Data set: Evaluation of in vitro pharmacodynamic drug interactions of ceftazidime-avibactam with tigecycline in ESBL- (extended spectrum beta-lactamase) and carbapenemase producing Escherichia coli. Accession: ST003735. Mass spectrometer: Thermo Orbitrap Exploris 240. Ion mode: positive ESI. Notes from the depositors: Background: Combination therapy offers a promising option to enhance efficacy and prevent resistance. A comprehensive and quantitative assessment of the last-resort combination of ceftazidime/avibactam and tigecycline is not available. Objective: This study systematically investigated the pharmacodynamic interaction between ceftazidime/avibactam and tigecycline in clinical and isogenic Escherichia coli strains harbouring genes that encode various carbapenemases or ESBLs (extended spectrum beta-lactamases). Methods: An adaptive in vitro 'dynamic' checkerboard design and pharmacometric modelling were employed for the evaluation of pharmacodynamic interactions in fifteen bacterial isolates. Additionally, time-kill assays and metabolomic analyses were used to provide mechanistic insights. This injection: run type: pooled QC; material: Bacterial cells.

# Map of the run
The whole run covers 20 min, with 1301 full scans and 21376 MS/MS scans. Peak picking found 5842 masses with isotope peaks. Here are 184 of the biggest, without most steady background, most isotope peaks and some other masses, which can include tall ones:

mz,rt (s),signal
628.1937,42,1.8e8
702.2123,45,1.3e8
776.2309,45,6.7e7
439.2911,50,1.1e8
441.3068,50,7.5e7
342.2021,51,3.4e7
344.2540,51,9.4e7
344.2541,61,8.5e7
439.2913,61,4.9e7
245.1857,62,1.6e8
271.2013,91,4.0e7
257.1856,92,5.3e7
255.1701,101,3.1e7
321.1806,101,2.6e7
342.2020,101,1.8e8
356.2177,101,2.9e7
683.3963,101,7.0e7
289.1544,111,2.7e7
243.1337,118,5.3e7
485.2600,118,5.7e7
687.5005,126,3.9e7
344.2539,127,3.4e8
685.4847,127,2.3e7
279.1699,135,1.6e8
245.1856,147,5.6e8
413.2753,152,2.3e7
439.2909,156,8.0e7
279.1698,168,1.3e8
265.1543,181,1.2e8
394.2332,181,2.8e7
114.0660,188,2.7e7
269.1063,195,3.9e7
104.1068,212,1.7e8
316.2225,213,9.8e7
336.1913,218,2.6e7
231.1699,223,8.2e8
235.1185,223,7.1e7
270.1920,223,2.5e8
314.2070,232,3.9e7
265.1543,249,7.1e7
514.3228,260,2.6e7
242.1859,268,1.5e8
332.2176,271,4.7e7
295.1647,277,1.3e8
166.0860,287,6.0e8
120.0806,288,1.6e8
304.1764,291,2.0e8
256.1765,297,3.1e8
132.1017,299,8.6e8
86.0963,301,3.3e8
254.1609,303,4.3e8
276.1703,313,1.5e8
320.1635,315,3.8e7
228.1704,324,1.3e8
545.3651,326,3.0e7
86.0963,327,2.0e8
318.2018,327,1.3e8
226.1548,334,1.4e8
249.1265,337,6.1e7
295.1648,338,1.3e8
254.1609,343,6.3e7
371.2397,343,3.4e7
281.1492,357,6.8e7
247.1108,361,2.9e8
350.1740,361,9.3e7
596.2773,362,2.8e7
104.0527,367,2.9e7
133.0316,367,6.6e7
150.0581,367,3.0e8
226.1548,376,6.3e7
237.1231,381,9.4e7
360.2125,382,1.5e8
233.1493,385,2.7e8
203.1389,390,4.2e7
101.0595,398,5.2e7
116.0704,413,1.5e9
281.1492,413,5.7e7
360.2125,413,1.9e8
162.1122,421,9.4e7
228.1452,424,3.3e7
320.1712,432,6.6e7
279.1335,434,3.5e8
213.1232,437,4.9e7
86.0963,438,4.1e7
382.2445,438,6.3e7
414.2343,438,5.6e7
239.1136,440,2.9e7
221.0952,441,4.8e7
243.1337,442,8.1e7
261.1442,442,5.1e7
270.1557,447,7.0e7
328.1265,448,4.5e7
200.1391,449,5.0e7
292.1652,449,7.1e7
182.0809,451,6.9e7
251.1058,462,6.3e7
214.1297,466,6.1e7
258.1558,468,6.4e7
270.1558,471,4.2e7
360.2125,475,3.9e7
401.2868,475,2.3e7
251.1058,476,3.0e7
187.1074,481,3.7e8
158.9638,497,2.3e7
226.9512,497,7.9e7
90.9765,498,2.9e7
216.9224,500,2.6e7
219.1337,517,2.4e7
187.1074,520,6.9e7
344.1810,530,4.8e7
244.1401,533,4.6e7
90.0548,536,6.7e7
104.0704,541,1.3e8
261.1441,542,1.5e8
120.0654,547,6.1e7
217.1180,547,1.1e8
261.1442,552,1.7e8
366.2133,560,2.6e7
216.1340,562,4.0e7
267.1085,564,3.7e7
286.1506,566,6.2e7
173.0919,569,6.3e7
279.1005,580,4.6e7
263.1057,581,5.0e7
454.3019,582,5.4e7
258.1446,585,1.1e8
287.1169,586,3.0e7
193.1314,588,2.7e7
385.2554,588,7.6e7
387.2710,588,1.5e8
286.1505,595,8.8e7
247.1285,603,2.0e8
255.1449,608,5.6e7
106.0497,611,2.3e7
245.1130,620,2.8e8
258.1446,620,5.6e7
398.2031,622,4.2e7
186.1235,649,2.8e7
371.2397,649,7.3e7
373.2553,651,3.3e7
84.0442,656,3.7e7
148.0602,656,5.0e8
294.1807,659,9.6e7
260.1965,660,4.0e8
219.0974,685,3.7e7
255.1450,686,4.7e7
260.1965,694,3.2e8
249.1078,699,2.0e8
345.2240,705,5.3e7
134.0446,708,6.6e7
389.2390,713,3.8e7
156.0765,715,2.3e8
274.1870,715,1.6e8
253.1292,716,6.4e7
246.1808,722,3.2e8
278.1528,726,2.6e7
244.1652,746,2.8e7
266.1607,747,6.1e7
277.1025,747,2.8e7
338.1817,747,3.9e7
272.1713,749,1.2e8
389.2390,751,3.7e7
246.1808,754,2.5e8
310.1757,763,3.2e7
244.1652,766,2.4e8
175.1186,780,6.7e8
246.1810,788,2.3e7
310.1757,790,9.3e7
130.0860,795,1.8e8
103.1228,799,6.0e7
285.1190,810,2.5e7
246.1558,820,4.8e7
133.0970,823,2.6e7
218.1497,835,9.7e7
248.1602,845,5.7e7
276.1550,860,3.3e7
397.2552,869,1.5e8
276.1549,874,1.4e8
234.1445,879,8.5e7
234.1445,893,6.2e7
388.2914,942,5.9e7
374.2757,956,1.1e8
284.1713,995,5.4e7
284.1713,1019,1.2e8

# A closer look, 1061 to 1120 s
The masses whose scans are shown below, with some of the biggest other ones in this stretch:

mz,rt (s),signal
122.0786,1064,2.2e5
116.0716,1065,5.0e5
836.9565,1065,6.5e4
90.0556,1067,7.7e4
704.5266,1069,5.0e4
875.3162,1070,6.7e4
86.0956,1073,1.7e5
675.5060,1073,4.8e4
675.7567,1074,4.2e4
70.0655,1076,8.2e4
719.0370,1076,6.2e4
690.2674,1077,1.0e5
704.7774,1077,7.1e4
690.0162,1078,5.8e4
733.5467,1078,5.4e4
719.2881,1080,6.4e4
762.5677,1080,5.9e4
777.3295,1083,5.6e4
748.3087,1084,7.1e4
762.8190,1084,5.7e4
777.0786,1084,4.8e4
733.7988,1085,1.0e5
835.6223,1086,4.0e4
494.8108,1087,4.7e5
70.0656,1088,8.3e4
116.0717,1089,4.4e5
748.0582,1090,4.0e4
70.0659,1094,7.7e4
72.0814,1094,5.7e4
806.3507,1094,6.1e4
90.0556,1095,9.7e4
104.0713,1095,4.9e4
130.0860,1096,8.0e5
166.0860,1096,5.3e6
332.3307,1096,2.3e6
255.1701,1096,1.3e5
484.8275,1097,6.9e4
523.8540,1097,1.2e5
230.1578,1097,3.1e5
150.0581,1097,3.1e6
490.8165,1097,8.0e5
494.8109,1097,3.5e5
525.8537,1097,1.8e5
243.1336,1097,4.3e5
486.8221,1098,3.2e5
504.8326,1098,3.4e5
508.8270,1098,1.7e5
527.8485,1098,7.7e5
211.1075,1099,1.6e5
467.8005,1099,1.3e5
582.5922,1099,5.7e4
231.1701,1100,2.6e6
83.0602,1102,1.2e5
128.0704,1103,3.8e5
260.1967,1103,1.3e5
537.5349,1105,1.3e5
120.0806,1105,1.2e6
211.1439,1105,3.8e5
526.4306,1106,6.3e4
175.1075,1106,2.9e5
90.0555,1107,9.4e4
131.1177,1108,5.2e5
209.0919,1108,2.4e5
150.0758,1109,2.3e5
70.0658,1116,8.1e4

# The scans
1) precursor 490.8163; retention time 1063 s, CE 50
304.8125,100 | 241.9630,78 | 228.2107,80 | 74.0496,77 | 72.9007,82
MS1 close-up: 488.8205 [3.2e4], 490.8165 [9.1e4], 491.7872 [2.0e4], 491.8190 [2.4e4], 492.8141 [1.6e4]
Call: Reads as inorganic or metal-containing ion.

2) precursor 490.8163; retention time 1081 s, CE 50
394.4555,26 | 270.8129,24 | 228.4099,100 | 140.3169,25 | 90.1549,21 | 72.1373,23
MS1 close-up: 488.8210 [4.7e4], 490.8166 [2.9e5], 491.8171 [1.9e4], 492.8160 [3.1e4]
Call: Reads as inorganic or metal-containing ion. This scan alone may not settle the call.

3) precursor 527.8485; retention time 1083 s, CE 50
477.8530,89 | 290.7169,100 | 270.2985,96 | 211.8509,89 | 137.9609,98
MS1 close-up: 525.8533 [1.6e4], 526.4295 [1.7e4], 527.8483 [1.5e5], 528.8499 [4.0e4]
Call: Reads as inorganic or metal-containing ion.

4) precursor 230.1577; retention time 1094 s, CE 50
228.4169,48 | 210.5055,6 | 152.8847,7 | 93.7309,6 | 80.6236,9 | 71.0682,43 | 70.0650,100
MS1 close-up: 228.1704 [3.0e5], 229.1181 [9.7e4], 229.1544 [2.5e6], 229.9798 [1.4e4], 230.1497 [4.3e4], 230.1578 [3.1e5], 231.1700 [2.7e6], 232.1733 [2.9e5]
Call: Ion formula C11H21N2O3+; adduct and structure open. What was isolated is the M+1 isotope of that ion.

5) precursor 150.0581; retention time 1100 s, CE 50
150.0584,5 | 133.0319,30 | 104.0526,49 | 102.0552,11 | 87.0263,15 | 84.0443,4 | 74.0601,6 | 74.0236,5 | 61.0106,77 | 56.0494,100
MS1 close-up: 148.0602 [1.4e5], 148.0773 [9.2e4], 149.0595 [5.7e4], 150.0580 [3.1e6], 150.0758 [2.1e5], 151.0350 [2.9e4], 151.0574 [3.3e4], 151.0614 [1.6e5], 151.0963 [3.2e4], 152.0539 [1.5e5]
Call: Neutral losses: H3N (ammonia) to 133.0319, CH2O2 (formic acid (or H2O + CO)) to 104.0526. Neutral formula C5H11NO2S ([M+H]+); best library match Methionine, SMILES CSCCC(N)C(=O)O.

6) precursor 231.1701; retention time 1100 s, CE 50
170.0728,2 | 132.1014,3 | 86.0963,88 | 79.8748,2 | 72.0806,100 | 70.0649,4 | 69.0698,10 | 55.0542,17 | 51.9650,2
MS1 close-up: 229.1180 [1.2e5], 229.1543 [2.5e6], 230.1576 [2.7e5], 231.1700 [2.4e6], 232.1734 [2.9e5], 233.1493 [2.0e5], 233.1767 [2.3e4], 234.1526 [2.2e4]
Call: Neutral formula C11H22N2O3 ([M+H]+); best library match ValylIsoleucine, SMILES O=C(NC(C(=O)O)C(C)CC)C(N)C(C)C. Regioisomers cannot be ruled out by MS2.

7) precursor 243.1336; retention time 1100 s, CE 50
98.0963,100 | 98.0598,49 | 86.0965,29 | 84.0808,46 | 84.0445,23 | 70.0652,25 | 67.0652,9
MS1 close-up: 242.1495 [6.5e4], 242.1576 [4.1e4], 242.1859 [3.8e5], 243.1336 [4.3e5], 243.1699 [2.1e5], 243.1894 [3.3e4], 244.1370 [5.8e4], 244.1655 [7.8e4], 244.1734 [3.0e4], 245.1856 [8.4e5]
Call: Assigned ions: 98.0963 C6H12N+, 98.0598 C5H8NO+, 84.0808 C5H10N+. Ion formula C11H19N2O4+; adduct and structure open.

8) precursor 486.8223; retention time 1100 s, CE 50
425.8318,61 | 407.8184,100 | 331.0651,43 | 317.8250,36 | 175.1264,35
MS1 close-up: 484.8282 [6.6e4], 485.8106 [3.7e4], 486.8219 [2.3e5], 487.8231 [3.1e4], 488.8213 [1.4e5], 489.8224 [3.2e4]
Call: Reads as inorganic or metal-containing ion.

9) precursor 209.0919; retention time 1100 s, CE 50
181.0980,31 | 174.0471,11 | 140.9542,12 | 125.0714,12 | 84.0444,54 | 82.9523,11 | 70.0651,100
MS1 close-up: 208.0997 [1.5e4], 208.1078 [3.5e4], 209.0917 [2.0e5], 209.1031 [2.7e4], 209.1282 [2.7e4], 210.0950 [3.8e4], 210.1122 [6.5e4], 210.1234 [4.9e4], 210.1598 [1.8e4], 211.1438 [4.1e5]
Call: Peaks explained: 181.0980 C9H13N2O2+, 125.0714 C6H9N2O+, 84.0444 C4H6NO+, 70.0651 C4H8N+. Ion formula C10H13N2O3+; adduct and structure open. Likely class: Carboxylic acids and derivatives.
Candidates, with the chance of each: 1,7-diazatricyclo[7.3.0.03,7]dodecane-2,6,8-trione, O=C1C2CCC(=O)N2C(=O)C2CCCN12 as [M+H]+ (0.21); Cyclo(Pro-Glu), O=C(O)CCC1NC(=O)C2CCCN2C1=O as [M+H-H2O]+ (0.10); PyroGlu-Pro, O=C1CCC(C(=O)N2CCCC2C(=O)O)N1 as [M+H-H2O]+ (0.06); other (0.63)

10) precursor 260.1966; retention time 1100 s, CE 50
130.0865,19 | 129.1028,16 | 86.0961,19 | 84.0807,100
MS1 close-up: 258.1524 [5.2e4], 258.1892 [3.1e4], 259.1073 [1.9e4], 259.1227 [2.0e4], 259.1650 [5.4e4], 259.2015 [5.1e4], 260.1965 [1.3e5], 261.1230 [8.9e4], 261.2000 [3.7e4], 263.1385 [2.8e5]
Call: Assigned product ions: 130.0865 C6H12NO2+, 129.1028 C6H13N2O+, 86.0961 C5H12N+, 84.0807 C5H10N+. C12H26N3O3+; most likely C12H25N3O3 as [M+H]+. No structure assigned. Likely class: Carboxylic acids and derivatives.

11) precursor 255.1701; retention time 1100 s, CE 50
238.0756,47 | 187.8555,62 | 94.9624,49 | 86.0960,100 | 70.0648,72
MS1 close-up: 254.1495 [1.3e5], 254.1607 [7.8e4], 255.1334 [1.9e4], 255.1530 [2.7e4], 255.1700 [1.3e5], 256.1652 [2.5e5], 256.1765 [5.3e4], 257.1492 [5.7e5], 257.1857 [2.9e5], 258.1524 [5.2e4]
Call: Fragments: 86.0960 C5H12N+, 70.0648 C4H8N+. Ion formula C13H23N2O3+; adduct and structure open.

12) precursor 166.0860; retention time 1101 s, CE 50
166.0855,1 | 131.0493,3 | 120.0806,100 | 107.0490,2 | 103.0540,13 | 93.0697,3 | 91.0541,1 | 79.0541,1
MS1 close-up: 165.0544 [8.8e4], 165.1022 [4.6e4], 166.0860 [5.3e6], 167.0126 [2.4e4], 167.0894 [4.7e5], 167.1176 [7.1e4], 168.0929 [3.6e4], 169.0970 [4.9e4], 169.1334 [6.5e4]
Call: Losses: CH2O2 (formic acid (or H2O + CO)) to 120.0806. Diagnostic: 120.0806 phenylalanine immonium. Neutral formula C9H11NO2 ([M+H]+); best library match Phenylalanine, SMILES C(c1ccccc1)C(N)C(=O)O.

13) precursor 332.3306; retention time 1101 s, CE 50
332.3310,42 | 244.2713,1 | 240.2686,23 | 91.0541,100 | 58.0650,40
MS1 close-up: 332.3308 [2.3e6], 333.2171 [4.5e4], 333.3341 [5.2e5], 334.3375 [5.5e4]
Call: Assigned ions: 240.2686 C16H34N+, 91.0541 C7H7+, 58.0650 C3H8N+. [M]+ of C23H42N: Benzyl-dimethyl-tetradecylammonium, CCCCCCCCCCCCCC[N+](C)(C)Cc1ccccc1, or an isomer much like it.

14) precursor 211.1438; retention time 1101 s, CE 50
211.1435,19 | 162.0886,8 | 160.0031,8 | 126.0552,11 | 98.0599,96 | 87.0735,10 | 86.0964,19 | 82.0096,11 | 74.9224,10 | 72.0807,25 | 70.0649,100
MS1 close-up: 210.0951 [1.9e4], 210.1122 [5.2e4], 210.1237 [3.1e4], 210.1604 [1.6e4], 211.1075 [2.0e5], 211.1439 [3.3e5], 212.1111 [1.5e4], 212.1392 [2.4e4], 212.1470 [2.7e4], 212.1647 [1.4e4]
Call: Fragment formulas: 126.0552 C6H8NO2+, 98.0599 C5H8NO+, 86.0964 C5H12N+, 72.0807 C4H10N+, 70.0649 C4H8N+. Ion formula C11H19N2O2+; adduct and structure open. Likely class: Carboxylic acids and derivatives.

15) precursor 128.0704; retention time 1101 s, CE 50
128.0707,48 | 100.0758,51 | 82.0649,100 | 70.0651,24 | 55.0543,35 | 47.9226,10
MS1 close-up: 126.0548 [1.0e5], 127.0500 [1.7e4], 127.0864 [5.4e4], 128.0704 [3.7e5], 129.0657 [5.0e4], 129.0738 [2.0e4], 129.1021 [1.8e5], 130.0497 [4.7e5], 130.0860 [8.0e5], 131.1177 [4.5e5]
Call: Fragments: 100.0758 C5H10NO+, 82.0649 C5H8N+. C6H10NO2+; most likely C6H9NO2 as [M+H]+. No structure assigned.

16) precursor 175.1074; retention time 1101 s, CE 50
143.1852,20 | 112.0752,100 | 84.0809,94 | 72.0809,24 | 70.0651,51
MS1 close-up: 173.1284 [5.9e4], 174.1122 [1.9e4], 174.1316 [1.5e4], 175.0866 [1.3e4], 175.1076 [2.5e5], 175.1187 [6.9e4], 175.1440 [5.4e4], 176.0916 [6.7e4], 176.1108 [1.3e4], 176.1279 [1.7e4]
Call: Fragments: 112.0752 C6H10NO+, 84.0809 C5H10N+, 70.0651 C4H8N+. Ion formula C7H15N2O3+; adduct and structure open.
Candidates for C7H14N2O3 [M+H]+, with the chance of each: N-epsilon-Formyl-L-lysine, NC(CCCCNC=O)C(=O)O (0.20); other (0.80)

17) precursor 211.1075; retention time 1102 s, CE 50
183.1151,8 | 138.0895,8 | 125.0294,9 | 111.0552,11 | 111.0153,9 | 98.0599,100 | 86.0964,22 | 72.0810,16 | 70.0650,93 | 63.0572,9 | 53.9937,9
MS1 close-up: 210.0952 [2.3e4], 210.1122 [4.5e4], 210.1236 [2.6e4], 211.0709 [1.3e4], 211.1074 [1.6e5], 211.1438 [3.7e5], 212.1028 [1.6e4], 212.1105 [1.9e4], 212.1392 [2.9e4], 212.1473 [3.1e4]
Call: Ion formula C10H15N2O3+; adduct and structure open.

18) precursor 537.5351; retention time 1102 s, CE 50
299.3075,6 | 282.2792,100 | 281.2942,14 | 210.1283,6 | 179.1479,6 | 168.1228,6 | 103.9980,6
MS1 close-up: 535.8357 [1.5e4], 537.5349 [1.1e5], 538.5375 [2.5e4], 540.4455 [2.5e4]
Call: Assigned ions: 282.2792 C18H36NO+, 281.2942 C18H37N2+. C34H69N2O2+; most likely C34H68N2O2 as [M+H]+. No structure assigned.
Candidates for C34H68N2O2 [M+H]+, with the chance of each: N-[2-(hexadecanoylamino)ethyl]hexadecanamide, CCCCCCCCCCCCCCCC(=O)NCCNC(=O)CCCCCCCCCCCCCCC (0.55); 2-hexyl-N-[2-(2-hexyldecanoylamino)ethyl]decanamide, CCCCCCCCC(CCCCCC)C(=O)NCCNC(=O)C(CCCCCC)CCCCCCCC (0.04); other (0.41)

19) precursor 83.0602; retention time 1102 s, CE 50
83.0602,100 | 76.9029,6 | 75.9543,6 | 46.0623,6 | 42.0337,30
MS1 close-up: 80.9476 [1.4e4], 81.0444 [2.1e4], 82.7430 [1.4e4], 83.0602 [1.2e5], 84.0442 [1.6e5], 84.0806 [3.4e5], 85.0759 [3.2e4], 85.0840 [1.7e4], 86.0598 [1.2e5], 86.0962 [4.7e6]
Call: Ion formula C4H7N2+; adduct and structure open.

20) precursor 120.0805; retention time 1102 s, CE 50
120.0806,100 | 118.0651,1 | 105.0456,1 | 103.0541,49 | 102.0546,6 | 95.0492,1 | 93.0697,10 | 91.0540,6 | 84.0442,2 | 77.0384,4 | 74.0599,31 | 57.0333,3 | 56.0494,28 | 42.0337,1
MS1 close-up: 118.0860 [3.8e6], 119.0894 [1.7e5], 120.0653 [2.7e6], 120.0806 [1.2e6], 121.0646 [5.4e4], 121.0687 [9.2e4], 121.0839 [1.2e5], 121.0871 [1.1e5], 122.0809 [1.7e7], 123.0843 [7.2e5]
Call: Assigned product ions: 103.0541 C8H7+, 56.0494 C3H6N+. Ion formula C8H10N+; adduct and structure open. Possibly formed in the source.

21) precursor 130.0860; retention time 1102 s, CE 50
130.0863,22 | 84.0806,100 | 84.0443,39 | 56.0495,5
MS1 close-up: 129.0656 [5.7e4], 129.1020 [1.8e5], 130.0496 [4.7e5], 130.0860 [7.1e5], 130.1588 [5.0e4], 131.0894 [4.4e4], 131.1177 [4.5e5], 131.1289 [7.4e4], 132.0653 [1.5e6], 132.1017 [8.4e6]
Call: Peaks explained: 84.0806 C5H10N+, 84.0443 C4H6NO+, 56.0495 C3H6N+. C6H12NO2+; most likely C6H11NO2 as [M+H]+. No structure assigned.
Candidates for C6H11NO2 [M+H]+, with the chance of each: Pipecolic acid, O=C(O)C1CCCCN1 (0.35); other (0.65)

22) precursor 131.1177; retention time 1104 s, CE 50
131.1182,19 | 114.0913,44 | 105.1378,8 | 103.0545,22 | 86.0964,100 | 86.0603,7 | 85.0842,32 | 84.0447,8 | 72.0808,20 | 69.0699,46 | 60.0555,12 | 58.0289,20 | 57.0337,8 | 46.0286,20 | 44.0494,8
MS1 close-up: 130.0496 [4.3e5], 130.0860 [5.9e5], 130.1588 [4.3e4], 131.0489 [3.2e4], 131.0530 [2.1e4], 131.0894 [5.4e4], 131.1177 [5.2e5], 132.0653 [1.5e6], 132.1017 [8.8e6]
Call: Assigned ions: 114.0913 C6H12NO+, 86.0964 C5H12N+, 72.0808 C4H10N+, 69.0699 C5H9+, 58.0289 C2H4NO+, 46.0286 CH4NO+. C6H15N2O+; most likely C6H14N2O as [M+H]+. No structure assigned.
Candidates for C6H14N2O [M+H]+, with the chance of each: N-(5-aminopentyl)formamide, NCCCCCNC=O (0.45); other (0.55)

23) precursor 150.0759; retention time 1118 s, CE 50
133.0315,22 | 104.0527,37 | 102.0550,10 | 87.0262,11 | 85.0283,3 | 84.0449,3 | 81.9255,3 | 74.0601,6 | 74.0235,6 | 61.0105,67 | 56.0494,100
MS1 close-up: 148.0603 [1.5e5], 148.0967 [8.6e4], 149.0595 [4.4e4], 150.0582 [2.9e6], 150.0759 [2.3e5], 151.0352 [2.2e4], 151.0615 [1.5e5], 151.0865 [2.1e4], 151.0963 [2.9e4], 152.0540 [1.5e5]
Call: Peaks explained: 102.0550 C4H8NO2+, 74.0235 C2H4NO2+, 56.0494 C3H6N+. C5H12NO4+; most likely C5H11NO4 as [M+H]+. No structure assigned. Much of the strong signal is not assigned to this ion. The spectrum may be mixed.

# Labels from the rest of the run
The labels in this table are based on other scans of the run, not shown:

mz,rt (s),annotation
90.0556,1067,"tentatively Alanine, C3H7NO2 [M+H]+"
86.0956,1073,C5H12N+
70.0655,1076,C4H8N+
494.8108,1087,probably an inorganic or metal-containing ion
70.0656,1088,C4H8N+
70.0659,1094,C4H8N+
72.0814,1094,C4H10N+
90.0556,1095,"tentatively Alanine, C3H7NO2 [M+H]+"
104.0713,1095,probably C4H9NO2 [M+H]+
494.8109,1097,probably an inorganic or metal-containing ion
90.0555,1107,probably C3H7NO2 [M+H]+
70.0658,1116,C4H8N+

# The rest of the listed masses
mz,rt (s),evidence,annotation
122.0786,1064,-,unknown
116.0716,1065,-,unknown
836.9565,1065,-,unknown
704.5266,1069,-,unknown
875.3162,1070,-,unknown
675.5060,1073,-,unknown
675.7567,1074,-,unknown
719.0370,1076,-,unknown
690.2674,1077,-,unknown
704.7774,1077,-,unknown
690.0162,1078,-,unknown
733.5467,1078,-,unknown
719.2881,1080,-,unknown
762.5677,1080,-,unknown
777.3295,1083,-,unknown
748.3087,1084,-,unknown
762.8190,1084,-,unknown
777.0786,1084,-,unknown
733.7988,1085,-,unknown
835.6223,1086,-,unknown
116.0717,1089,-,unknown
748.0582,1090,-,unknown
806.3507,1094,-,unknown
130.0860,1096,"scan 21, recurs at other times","probably C6H11NO2 [M+H]+ (perhaps background, or a peak's tail)"
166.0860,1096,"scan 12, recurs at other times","putatively Phenylalanine, C9H11NO2 [M+H]+ (perhaps background, or a peak's tail)"
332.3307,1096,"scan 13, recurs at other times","Benzyl-dimethyl-tetradecylammonium or an isomer, C23H42N [M]+, usually a lab contaminant (perhaps background, or a peak's tail)"
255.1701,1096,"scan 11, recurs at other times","C13H23N2O3+ (perhaps background, or a peak's tail)"
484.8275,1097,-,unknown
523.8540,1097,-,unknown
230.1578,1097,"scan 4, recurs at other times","perhaps an isotope peak of C11H21N2O3+ (perhaps background, or a peak's tail)"
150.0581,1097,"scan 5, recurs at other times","putatively Methionine, C5H11NO2S [M+H]+ (perhaps background, or a peak's tail)"
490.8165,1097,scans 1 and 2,probably an inorganic or metal-containing ion
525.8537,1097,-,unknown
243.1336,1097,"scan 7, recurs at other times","C11H19N2O4+ (perhaps background, or a peak's tail)"
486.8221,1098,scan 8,probably an inorganic or metal-containing ion
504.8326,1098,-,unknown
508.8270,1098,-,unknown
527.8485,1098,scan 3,probably an inorganic or metal-containing ion
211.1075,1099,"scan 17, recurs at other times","C10H15N2O3+ (perhaps background, or a peak's tail)"
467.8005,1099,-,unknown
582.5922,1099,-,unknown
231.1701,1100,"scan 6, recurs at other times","putatively ValylIsoleucine or an isomer, C11H22N2O3 [M+H]+ (perhaps background, or a peak's tail)"
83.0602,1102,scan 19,C4H7N2+
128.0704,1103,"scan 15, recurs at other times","probably C6H9NO2 [M+H]+ (perhaps background, or a peak's tail)"
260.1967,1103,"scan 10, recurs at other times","probably C12H25N3O3 [M+H]+ (perhaps background, or a peak's tail)"
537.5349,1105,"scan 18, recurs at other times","probably C34H68N2O2 [M+H]+ (perhaps background, or a peak's tail)"
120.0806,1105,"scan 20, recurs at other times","C8H10N+ (perhaps background, or a peak's tail)"
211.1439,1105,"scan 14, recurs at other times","C11H19N2O2+ (perhaps background, or a peak's tail)"
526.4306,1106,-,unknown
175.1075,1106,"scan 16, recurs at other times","C7H15N2O3+ (perhaps background, or a peak's tail)"
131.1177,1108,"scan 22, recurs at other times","probably C6H14N2O [M+H]+ (perhaps background, or a peak's tail)"
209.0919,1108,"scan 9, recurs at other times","C10H13N2O3+ (perhaps background, or a peak's tail)"
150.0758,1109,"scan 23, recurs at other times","probably C5H11NO4 [M+H]+ (the spectrum may be mixed) (perhaps background, or a peak's tail)"